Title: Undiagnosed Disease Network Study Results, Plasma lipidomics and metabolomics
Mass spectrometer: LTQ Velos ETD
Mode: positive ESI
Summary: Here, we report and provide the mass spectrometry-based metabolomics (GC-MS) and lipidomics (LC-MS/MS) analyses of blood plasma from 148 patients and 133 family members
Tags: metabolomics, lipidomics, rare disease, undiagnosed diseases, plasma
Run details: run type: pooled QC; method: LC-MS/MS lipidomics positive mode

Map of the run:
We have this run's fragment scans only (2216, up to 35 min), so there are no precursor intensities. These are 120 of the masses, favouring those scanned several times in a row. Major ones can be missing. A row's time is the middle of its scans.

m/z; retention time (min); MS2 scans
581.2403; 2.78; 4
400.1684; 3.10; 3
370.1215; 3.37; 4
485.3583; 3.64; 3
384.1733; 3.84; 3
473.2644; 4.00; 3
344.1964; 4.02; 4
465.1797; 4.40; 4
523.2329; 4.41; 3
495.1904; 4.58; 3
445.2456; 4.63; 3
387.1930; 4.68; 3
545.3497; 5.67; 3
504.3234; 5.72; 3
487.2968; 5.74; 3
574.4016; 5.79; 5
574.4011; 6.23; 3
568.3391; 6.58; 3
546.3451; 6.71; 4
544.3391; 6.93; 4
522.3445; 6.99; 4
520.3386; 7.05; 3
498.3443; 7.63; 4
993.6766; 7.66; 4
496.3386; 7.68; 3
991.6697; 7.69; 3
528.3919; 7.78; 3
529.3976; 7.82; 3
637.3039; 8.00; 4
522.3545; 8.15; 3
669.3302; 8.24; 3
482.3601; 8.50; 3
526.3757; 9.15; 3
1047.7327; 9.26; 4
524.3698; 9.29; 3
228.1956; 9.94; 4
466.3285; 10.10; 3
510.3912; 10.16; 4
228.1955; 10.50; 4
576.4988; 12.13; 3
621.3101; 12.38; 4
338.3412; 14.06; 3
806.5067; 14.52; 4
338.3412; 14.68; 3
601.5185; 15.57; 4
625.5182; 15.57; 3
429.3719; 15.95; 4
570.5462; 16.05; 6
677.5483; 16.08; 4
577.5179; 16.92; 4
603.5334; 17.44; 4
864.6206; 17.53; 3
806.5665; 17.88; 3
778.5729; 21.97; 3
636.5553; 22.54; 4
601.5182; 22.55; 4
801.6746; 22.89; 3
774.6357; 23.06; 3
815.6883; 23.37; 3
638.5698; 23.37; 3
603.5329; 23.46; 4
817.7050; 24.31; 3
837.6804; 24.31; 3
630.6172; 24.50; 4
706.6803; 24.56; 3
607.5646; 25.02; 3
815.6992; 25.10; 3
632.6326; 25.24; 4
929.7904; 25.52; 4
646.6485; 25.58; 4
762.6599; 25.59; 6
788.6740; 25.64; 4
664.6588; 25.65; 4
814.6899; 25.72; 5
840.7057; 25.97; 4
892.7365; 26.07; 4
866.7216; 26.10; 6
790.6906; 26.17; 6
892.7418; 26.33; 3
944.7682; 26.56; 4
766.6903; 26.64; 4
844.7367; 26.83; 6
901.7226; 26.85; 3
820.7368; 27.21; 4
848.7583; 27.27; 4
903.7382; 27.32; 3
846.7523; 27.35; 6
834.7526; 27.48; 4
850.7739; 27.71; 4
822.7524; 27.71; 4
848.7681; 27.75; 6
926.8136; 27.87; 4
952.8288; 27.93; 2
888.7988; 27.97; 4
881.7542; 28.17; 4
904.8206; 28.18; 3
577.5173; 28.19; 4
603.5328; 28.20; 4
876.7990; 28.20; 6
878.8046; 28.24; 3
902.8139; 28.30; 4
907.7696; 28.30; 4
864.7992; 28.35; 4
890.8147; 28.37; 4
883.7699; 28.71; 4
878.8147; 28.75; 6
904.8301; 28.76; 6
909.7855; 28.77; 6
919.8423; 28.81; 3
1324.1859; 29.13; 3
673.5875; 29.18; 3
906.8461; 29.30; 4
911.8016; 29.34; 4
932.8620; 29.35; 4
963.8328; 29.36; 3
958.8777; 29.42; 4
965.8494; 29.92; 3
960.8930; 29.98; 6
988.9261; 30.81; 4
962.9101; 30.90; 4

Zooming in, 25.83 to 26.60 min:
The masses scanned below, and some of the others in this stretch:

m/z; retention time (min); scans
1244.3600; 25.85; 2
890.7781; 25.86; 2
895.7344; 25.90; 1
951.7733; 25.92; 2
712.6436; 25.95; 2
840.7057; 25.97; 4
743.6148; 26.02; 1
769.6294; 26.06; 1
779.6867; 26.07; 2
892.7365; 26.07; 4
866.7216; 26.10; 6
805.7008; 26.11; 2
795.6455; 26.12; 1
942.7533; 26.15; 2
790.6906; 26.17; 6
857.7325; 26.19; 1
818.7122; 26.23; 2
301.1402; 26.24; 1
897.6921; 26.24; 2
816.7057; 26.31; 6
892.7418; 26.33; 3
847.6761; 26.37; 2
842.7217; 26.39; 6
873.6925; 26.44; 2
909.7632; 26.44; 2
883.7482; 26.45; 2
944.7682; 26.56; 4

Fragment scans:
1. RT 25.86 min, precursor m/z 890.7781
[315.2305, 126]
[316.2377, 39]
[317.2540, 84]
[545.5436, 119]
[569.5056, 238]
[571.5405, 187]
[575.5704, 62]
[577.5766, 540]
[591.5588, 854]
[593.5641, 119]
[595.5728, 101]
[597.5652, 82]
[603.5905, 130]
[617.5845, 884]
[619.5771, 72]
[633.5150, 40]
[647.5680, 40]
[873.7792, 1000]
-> Tentative composition C55H104NO7+. This scan alone may not settle the call.
Annotated peaks: 873.7792 C55H103NO6+• | 617.5845 C41H77O3+ | 315.2305 C21H31O2+

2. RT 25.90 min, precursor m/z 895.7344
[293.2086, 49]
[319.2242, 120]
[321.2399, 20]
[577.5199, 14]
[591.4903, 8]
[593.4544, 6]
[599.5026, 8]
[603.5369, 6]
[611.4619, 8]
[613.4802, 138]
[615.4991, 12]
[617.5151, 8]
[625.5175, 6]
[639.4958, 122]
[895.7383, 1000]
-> Tentative composition C55H100NaO7+.
Annotated peaks: 895.7383 C55H100NaO7+ (precursor) | 639.4958 C39H68NaO5+ | 617.5151 C39H69O5+ | 615.4991 C39H67O5+ | 611.4619 C37H64NaO5+ | 593.4544 C37H62NaO4+ | 577.5199 C37H69O4+ | 321.2399 C18H34NaO3+ | 319.2242 C18H32NaO3+ | 293.2086 C16H30NaO3+

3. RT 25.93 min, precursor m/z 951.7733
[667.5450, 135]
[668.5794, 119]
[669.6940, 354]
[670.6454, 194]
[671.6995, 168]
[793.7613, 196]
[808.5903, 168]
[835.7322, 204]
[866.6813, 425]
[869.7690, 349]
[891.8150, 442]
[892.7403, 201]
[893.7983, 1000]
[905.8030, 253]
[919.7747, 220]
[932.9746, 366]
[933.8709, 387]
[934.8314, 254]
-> Tentative composition C59H103N2O7+. This ion alone may not settle the call.

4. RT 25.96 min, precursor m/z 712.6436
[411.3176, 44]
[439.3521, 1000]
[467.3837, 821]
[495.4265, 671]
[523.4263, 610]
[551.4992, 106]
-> Tentative composition C43H86NO6+. This scan alone may not settle the call. Much of the strong signal is not assigned to this ion.

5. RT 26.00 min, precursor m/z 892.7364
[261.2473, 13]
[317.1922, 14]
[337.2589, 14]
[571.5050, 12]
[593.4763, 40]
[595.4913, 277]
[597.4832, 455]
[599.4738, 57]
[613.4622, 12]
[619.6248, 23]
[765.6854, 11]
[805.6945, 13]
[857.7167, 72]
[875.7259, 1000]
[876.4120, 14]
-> Tentative composition C57H98NO6+. This scan alone may not settle the call. Much of the strong signal is not assigned to this ion.

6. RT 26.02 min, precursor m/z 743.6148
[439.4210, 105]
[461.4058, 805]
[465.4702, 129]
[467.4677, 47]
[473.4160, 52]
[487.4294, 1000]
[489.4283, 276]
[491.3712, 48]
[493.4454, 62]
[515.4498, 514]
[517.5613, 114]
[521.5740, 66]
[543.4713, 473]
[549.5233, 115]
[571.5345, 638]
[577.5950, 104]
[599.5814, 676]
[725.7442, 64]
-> Tentative composition C45H84NaO6+. This scan alone may not settle the call.

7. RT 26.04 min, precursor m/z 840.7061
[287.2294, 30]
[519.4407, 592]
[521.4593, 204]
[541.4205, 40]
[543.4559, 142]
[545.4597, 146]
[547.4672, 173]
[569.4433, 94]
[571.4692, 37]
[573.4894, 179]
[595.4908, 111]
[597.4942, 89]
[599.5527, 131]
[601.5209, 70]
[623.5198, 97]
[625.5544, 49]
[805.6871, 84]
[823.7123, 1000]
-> Tentative composition C53H94NO6+.

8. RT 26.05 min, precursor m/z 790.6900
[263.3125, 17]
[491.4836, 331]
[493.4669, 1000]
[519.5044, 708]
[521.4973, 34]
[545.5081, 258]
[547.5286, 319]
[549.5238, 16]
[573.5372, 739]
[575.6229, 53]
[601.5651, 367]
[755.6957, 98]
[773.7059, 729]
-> Ion formula C49H92NO6+; adduct and structure open. This scan alone may not settle the call.

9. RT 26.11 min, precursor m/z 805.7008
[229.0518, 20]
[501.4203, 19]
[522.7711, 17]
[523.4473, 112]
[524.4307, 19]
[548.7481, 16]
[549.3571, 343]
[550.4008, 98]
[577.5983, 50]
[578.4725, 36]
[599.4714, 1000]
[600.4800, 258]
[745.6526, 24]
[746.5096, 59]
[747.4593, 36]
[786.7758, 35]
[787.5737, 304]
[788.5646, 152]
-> Tentative composition C49H93N2O6+. This ion alone may not settle the call. Much of the strong signal is not assigned to this ion.

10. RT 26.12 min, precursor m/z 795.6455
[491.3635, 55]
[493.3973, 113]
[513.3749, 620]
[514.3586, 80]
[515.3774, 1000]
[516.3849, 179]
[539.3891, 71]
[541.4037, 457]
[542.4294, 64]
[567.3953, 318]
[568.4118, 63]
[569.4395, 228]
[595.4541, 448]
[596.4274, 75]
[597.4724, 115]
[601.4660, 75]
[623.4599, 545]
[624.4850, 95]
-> Tentative composition C49H88NaO6+. This scan alone may not settle the call.

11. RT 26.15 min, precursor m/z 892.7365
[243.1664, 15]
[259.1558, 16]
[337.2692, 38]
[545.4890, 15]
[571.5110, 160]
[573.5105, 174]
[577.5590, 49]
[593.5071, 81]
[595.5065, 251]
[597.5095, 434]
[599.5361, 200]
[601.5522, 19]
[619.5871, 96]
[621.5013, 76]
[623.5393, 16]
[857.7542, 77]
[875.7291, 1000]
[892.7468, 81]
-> Tentative composition C57H98NO6+. This scan alone may not settle the call.

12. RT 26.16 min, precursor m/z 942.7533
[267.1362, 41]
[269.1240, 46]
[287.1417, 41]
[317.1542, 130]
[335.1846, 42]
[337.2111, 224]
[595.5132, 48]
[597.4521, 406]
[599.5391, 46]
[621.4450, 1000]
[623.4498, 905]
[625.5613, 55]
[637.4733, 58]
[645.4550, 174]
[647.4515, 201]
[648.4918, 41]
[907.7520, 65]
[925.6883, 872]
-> Tentative composition C61H100NO6+.

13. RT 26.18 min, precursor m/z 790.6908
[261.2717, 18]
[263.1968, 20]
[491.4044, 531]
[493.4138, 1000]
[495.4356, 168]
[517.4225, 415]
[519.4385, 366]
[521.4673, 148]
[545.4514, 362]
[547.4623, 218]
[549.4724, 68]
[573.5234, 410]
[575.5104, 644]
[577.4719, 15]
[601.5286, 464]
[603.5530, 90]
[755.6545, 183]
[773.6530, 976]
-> Ion formula C49H92NO6+; adduct and structure open.

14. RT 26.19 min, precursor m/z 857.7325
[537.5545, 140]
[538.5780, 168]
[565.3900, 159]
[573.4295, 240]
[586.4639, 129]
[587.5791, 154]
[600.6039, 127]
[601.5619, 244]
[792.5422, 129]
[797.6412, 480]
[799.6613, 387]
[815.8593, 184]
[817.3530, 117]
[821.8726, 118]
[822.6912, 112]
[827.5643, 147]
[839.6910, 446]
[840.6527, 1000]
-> Tentative composition C53H97N2O6+. This ion alone may not settle the call.

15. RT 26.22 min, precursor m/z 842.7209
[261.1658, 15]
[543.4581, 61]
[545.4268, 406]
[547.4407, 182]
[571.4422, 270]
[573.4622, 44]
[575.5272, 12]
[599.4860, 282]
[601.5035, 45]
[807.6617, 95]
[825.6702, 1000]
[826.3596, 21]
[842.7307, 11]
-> Ion formula C53H96NO6+; adduct and structure open. This scan alone may not settle the call. Much of the strong signal is not assigned to this ion.

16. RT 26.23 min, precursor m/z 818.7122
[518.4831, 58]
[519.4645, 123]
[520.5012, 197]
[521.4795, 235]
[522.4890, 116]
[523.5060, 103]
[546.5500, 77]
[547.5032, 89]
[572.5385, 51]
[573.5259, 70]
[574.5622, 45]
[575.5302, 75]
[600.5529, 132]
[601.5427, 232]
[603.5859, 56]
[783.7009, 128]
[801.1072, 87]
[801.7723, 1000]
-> Tentative composition C51H94NO6+. What was isolated is the M+2 isotope of that ion.

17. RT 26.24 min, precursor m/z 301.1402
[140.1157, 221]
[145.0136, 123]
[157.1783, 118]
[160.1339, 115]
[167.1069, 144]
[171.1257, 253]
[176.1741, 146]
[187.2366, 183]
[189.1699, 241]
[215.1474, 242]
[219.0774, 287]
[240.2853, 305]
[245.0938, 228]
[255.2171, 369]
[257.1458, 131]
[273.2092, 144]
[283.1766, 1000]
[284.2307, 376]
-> Tentative composition C16H22NaO4+. This scan alone may not settle the call. Much of the strong signal is not assigned to this ion.

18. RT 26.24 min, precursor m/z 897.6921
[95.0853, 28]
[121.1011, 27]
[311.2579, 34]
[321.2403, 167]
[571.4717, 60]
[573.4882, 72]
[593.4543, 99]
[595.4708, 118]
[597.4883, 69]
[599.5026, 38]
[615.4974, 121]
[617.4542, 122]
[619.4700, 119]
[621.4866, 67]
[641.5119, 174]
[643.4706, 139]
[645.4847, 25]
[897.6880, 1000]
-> By mass alone: 121.1011 C9H13+, 95.0853 C7H11+. No confident formula. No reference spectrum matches.

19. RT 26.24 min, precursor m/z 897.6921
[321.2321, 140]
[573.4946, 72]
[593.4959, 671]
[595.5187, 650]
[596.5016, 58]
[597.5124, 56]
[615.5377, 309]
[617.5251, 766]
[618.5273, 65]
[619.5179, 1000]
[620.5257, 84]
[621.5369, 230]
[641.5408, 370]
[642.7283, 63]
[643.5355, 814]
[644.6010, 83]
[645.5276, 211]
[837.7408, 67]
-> Ion formula C57H94NaO6+; adduct and structure open. This scan alone may not settle the call.

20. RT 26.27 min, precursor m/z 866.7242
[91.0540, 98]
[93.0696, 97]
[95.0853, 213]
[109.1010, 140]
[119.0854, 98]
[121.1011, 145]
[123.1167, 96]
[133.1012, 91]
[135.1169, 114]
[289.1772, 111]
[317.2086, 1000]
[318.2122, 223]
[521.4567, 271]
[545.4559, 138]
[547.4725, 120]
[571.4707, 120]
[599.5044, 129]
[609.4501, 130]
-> Ion formula C55H96NO6+; adduct and structure open. Class: Glycerolipids.
Annotated peaks: 609.4501 C39H61O5+ | 599.5044 C39H67O4+ | 571.4707 C37H63O4+ | 547.4725 C35H63O4+ | 545.4559 C35H61O4+ | 521.4567 C33H61O4+ | 135.1169 C10H15+ | 133.1012 C10H13+ | 123.1167 C9H15+ | 121.1011 C9H13+ | 119.0854 C9H11+ | 109.1010 C8H13+ | 95.0853 C7H11+ | 93.0696 C7H9+ | 91.0540 C7H7+

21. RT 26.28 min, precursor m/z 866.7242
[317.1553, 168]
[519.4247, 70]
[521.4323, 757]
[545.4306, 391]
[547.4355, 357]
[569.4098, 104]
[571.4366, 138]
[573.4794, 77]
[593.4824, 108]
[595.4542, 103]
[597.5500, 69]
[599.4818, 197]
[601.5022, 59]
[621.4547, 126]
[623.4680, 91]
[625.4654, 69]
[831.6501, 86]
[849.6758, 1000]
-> Tentative composition C55H96NO6+. This scan alone may not settle the call.

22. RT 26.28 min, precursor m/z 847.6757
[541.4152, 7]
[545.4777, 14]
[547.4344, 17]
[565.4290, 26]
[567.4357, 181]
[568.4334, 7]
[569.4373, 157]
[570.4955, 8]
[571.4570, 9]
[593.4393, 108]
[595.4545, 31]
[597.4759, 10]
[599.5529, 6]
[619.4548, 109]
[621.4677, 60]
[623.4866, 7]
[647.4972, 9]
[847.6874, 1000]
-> Tentative composition C53H92NaO6+. This scan alone may not settle the call.

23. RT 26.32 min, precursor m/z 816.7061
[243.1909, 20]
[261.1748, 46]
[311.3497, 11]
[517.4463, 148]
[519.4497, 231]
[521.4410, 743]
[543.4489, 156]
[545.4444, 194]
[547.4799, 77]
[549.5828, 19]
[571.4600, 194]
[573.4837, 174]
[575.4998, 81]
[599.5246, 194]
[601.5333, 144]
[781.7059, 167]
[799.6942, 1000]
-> Ion formula C51H94NO6+; adduct and structure open.

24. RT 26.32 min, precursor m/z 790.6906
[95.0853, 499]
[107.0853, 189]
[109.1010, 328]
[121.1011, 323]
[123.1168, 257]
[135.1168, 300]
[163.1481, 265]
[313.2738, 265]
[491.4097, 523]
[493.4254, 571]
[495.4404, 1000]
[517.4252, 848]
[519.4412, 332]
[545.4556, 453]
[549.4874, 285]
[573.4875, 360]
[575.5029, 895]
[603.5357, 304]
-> triacylglycerol; TG 46:3; C49H88O6; [M+NH4]+. Only the total of carbons and double bonds is known.
Annotated peaks: 603.5357 C39H71O4+ | 575.5029 C37H67O4+ | 573.4875 C37H65O4+ | 549.4874 C35H65O4+ | 545.4556 C35H61O4+ | 519.4412 C33H59O4+ | 517.4252 C33H57O4+ | 495.4404 C31H59O4+ | 493.4254 C31H57O4+ | 491.4097 C31H55O4+ | 313.2738 C19H37O3+ | 163.1481 C12H19+ | 135.1168 C10H15+ | 123.1168 C9H15+ | 121.1011 C9H13+ | 109.1010 C8H13+ | 107.0853 C8H11+ | 95.0853 C7H11+

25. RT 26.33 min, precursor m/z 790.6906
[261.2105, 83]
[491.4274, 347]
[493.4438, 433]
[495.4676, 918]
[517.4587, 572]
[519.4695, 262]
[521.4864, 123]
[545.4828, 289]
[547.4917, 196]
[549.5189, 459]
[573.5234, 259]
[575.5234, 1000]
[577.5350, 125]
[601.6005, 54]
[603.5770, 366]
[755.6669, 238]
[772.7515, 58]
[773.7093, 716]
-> Tentative composition C49H92NO6+.

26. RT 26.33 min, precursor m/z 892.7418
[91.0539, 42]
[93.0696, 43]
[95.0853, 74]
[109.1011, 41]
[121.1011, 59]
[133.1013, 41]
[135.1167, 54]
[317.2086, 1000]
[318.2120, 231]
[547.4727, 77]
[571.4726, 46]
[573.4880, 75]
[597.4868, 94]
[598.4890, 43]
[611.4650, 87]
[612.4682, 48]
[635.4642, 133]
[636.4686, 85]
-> Ion formula C57H98NO6+; adduct and structure open.

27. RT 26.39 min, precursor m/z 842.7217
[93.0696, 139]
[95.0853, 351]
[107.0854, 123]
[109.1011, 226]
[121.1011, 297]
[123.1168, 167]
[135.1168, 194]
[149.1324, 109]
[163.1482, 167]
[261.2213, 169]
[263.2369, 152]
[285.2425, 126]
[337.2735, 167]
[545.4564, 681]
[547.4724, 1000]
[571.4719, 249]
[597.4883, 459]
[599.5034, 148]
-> Lipid: TG 50:5 (C53H92O6, [M+NH4]+).
Annotated peaks: 599.5034 C39H67O4+ | 597.4883 C39H65O4+ | 571.4719 C37H63O4+ | 547.4724 C35H63O4+ | 545.4564 C35H61O4+ | 337.2735 C21H37O3+ | 285.2425 C17H33O3+ | 263.2369 C18H31O+ | 261.2213 C18H29O+ | 163.1482 C12H19+ | 149.1324 C11H17+ | 135.1168 C10H15+ | 123.1168 C9H15+ | 121.1011 C9H13+ | 109.1011 C8H13+ | 107.0854 C8H11+ | 95.0853 C7H11+ | 93.0696 C7H9+

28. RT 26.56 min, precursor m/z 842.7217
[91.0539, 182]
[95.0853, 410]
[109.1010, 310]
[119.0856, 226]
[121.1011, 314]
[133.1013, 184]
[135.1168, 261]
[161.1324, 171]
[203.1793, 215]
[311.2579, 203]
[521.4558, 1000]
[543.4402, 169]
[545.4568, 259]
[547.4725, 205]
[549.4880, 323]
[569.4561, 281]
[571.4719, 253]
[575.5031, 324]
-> Level 3: TG 50:5 | C53H92O6 | [M+NH4]+.
Annotated peaks: 575.5031 C37H67O4+ | 571.4719 C37H63O4+ | 569.4561 C37H61O4+ | 549.4880 C35H65O4+ | 547.4725 C35H63O4+ | 545.4568 C35H61O4+ | 543.4402 C35H59O4+ | 521.4558 C33H61O4+ | 311.2579 C19H35O3+ | 203.1793 C15H23+ | 161.1324 C12H17+ | 135.1168 C10H15+ | 133.1013 C10H13+ | 121.1011 C9H13+ | 119.0856 C9H11+ | 109.1010 C8H13+ | 95.0853 C7H11+ | 91.0539 C7H7+

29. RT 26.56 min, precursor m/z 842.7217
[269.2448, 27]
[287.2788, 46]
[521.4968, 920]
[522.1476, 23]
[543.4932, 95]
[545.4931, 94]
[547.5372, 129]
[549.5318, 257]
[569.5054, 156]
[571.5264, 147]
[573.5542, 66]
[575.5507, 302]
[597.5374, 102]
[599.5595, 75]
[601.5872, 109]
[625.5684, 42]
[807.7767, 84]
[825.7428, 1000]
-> Tentative composition C53H96NO6+.

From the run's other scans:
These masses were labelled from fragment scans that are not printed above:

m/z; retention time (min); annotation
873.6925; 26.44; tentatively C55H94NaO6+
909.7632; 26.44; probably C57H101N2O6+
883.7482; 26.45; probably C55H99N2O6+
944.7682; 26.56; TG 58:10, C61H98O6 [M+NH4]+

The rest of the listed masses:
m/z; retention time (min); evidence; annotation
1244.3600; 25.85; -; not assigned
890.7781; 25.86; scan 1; tentatively C55H104NO7+
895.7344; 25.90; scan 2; tentatively C55H100NaO7+
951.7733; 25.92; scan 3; tentatively C59H103N2O7+
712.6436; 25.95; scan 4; tentatively C43H86NO6+ (the spectrum may be mixed)
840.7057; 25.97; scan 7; tentatively C53H94NO6+
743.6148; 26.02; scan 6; tentatively C45H84NaO6+
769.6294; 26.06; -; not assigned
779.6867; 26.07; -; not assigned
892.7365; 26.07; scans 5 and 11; tentatively C57H98NO6+ (the spectrum may be mixed)
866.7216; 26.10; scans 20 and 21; C55H96NO6+
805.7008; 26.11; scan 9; tentatively C49H93N2O6+ (the spectrum may be mixed)
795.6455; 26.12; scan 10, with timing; probably [M+Na]+ of the molecule that gives 790.6906 (TG 46:3)
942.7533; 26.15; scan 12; tentatively C61H100NO6+
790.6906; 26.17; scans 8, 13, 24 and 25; TG 46:3, C49H88O6 [M+NH4]+
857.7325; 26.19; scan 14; tentatively C53H97N2O6+
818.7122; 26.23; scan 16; perhaps an isotope peak of C51H94NO6+
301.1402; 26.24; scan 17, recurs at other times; tentatively C16H22NaO4+ (the spectrum may be mixed) (perhaps background, or a peak's tail)
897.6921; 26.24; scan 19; probably C57H94NaO6+
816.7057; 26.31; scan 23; probably C51H94NO6+
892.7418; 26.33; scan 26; probably C57H98NO6+
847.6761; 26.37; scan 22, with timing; probably [M+Na]+ of the molecule that gives 842.7217 (TG 50:5)
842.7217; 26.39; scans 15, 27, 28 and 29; TG 50:5, C53H92O6 [M+NH4]+

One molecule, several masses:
- At 26.17 min, 2 masses probably come from one molecule, TG 46:3 (C49H88O6): 790.6906 [M+NH4]+ and 795.6455 [M+Na]+.
- At 26.39 min, 2 masses probably come from one molecule, TG 50:5 (C53H92O6): 842.7217 [M+NH4]+ and 847.6761 [M+Na]+.